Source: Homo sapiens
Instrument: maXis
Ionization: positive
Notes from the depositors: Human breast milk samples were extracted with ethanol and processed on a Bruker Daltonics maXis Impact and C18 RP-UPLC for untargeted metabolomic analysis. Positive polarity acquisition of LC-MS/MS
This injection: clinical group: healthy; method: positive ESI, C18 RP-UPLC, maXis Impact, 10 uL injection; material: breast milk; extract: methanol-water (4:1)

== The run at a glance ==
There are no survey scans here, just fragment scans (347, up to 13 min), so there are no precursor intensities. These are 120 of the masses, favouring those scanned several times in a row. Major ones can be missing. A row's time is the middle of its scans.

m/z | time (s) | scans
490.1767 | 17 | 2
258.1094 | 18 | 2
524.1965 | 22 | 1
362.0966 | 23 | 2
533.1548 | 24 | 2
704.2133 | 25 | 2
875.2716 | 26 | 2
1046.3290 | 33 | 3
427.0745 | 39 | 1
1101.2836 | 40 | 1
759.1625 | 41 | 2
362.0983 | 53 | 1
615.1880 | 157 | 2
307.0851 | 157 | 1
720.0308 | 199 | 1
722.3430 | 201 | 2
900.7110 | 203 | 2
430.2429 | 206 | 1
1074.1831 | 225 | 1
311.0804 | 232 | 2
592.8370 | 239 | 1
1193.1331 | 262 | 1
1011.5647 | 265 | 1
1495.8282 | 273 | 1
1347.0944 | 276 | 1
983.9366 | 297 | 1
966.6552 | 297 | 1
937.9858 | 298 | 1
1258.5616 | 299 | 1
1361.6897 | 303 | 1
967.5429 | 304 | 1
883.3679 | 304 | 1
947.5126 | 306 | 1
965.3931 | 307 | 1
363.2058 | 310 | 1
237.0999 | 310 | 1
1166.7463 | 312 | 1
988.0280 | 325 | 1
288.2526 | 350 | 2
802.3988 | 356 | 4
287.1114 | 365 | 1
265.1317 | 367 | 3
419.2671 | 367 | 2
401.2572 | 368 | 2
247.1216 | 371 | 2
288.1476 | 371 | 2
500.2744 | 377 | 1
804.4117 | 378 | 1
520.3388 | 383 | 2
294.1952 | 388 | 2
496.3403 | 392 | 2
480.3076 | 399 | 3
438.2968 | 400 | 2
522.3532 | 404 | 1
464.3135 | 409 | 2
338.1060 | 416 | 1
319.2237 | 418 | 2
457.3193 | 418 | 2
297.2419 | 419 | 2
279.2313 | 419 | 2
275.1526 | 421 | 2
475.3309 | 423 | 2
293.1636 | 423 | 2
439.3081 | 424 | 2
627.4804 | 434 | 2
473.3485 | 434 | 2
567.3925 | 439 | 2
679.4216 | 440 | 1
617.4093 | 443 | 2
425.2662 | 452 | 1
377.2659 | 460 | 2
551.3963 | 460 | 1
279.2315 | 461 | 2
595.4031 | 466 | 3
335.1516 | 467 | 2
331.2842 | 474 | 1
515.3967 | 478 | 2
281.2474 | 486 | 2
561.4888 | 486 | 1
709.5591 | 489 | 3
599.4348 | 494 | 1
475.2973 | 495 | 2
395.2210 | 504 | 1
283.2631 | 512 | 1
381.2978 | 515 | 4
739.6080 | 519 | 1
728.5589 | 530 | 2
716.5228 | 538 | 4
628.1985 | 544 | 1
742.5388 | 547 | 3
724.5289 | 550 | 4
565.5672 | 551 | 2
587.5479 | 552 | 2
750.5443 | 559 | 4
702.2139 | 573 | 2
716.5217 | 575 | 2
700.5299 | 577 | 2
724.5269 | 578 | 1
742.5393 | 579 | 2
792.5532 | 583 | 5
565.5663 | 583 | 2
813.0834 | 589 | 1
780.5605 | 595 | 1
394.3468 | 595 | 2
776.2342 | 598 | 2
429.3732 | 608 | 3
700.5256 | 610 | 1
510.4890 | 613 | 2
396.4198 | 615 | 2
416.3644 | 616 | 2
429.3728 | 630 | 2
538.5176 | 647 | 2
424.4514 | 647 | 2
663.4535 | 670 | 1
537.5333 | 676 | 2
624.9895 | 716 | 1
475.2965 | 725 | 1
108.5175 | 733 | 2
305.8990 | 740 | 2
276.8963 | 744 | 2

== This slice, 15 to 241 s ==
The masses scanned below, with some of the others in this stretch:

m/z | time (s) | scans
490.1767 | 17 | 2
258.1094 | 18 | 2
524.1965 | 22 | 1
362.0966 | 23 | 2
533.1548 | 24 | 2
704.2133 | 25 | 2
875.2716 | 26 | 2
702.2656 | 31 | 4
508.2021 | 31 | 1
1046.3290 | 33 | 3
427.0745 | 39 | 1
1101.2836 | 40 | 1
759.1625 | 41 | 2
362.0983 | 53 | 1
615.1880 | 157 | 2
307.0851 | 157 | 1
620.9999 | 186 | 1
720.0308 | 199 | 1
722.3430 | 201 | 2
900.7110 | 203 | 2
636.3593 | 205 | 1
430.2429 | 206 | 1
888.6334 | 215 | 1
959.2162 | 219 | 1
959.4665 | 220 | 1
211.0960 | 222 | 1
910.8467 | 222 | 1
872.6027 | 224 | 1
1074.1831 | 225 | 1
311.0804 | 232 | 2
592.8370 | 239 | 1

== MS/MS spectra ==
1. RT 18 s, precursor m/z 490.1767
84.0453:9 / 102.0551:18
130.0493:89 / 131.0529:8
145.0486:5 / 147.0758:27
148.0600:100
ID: Likely magnesium adduct ion: MgC17H30N4O11+.

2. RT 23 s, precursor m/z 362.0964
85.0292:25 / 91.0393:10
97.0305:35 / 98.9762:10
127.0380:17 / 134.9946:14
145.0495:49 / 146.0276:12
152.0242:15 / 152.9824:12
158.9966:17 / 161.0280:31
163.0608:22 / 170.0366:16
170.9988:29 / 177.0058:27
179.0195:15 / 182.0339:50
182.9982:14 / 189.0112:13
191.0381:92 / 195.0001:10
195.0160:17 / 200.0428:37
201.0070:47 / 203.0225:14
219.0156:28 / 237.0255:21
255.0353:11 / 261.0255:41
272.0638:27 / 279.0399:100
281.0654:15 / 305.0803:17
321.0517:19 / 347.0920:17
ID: Neutral losses: C6H12O6 to 182.0339. By mass alone: 91.0393 C3H7O3+.

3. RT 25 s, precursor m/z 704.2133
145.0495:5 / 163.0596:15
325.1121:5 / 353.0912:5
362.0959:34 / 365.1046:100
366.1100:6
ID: Ranked ion formulas (unconfirmed): C28H38N3O18+, score 0.11.

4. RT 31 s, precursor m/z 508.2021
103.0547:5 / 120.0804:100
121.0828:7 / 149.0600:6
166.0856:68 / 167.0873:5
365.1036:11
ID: By mass alone: 120.0804 C8H10N+, 103.0547 C8H7+. Commonly read as 120.0804 (phenylalanine immonium), though other structures fit.

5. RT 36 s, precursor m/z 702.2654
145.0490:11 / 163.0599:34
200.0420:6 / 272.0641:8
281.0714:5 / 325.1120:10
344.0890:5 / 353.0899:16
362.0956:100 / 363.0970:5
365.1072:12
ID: Ranked ion formulas (unconfirmed): C37H40N3O11+, score 0.12.

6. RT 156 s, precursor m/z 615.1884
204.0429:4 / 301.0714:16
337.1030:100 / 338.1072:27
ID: No annotation.

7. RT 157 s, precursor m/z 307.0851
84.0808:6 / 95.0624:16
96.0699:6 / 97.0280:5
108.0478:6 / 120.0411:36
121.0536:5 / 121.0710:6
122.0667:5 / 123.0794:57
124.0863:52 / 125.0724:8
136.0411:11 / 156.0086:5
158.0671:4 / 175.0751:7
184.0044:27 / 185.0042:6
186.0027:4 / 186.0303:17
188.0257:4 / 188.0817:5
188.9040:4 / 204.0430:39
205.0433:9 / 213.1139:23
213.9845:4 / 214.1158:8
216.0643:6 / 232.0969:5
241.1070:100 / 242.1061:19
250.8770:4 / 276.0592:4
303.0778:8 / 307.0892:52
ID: By mass alone: 124.0863 C6H10N3+, 84.0808 C5H10N+.

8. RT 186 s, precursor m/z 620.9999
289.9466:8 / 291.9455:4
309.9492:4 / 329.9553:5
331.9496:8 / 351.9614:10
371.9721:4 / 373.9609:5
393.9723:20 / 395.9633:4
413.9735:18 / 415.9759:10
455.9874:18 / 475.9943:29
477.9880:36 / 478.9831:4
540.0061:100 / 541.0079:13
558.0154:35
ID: Reads as inorganic or metal-containing ion.

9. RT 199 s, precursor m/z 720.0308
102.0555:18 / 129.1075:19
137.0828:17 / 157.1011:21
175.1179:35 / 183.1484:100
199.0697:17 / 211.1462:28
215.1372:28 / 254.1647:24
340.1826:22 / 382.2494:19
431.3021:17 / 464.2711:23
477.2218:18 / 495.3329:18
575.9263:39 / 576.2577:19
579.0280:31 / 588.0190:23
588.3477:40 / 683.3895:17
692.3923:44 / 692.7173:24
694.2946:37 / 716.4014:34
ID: By mass alone: 157.1011 C12H13+, 102.0555 C4H8NO2+.

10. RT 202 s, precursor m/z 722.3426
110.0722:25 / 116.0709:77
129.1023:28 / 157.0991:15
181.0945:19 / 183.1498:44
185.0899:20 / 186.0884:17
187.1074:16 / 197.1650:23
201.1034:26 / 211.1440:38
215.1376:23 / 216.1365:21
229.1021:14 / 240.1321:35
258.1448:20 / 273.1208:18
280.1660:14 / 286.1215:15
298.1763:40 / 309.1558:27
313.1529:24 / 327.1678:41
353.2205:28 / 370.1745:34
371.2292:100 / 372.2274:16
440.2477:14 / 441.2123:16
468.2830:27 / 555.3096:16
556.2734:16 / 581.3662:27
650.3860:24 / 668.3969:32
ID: By mass alone: 129.1023 C6H13N2O+, 116.0709 C5H10NO2+.

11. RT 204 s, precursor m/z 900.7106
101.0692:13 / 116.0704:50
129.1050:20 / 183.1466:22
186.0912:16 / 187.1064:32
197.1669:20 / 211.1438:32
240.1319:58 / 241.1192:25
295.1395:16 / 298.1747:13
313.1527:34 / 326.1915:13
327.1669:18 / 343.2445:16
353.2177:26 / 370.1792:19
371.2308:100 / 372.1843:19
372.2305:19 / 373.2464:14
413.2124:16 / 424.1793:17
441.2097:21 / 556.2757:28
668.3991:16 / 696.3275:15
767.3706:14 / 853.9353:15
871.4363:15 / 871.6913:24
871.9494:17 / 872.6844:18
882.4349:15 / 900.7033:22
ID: Tentative composition C58H94NO6+. A better scan would help confirm this.

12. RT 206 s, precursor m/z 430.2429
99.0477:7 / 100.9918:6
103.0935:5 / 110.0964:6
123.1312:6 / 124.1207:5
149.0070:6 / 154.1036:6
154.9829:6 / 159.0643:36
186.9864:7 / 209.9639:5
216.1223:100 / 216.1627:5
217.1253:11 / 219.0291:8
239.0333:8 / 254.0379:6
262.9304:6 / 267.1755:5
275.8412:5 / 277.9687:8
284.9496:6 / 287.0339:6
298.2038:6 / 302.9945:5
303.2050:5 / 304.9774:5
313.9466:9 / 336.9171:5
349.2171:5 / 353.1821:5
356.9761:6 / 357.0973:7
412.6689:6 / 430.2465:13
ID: Tentative composition C21H36NO8+. A better scan would help confirm this.
Peak formulas, by exact mass:
- 110.0964 C7H12N+
- 149.0070 C4H5O6+
- 159.0643 C7H11O4+
- 216.1223 C10H18NO4+
- 219.0291 C11H7O5+
- 267.1755 C19H23O+
- 430.2465 precursor

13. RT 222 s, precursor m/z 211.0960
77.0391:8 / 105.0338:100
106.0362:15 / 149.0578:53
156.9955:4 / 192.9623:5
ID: Likely 2-(2-Hydroxyethoxy)ethyl benzoate, O=C(OCCOCCO)c1ccccc1 (C11H14O4, [M+H]+). Class: Benzene and substituted derivatives. A better scan would help confirm this.
Candidates for C11H14O4 [M+H]+, with the chance of each:
- 2-(2-Hydroxyethoxy)ethyl benzoate, O=C(OCCOCCO)c1ccccc1, p=71%
- none of these, p=29%
Peak formulas, by exact mass:
- 77.0391 C6H5+ phenyl
- 105.0338 C7H5O+ benzoyl

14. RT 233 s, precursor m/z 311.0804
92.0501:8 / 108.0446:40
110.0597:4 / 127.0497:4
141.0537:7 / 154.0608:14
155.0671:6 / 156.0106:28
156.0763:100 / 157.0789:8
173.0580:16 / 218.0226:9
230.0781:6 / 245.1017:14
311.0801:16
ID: Likely Sulfadimethoxine, COc1cc(NS(=O)(=O)c2ccc(N)cc2)nc(OC)n1 (C12H14N4O4S, [M+H]+). Class: Benzene and substituted derivatives.
Candidates for C12H14N4O4S [M+H]+, with the chance of each:
- Sulfadimethoxine, COc1cc(NS(=O)(=O)c2ccc(N)cc2)nc(OC)n1, p=78%
- sulphamoprine, COc1cc(OC)nc(NS(=O)(=O)c2ccc(N)cc2)n1, p=9%
- Sulfadoxine, COc1ncnc(NS(=O)(=O)c2ccc(N)cc2)c1OC, p=5%
- none of these, p=8%
Peak formulas, by exact mass:
- 92.0501 C6H6N+
- 108.0446 C6H6NO+
- 110.0597 C6H8NO+
- 127.0497 C5H7N2O2+
- 141.0537 C7H9O3+
- 154.0608 C6H8N3O2+
- 156.0106 C6H6NO2S+
- 156.0763 C6H10N3O2+
- 173.0580 C9H7N3O+•
- 218.0226 C6H8N3O4S+ (C6H7N lost)
- 311.0801 precursor

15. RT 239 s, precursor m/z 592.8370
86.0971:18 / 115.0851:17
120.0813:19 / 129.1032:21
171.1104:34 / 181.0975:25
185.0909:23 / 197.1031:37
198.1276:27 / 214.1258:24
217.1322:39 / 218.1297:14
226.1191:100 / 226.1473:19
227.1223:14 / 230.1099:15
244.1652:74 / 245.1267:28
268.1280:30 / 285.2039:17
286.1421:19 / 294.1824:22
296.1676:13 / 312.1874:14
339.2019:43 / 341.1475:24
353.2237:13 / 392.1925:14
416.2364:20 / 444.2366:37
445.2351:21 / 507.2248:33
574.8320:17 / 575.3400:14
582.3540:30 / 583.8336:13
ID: By mass alone: 120.0813 C8H10N+, 86.0971 C5H12N+. Commonly read as 120.0813 (phenylalanine immonium), 86.0971 (leucine or isoleucine immonium), though other structures fit.

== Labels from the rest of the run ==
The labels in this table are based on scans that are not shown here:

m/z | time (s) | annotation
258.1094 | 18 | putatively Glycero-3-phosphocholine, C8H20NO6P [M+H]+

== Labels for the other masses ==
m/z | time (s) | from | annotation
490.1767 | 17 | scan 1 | probably a magnesium adduct ion
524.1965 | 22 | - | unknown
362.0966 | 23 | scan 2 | unknown
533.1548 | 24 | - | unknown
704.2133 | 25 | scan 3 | unknown
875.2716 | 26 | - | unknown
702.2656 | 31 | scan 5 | unknown
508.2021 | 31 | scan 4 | unknown
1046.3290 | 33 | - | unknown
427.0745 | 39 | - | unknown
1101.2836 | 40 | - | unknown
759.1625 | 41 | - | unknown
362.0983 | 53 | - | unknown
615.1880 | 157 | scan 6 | unknown
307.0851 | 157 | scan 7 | unknown
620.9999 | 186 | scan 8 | probably an inorganic or metal-containing ion
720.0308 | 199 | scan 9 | unknown
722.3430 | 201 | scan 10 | unknown
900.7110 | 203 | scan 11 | tentatively C58H94NO6+
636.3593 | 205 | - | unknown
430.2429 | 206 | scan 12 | tentatively C21H36NO8+
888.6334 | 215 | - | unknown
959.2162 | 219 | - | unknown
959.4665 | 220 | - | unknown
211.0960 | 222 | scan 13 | likely 2-(2-Hydroxyethoxy)ethyl benzoate, C11H14O4 [M+H]+, usually a lab contaminant
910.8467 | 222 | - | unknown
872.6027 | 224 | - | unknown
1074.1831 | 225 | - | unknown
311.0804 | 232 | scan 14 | likely Sulfadimethoxine, C12H14N4O4S [M+H]+, often an added standard
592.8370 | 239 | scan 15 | unknown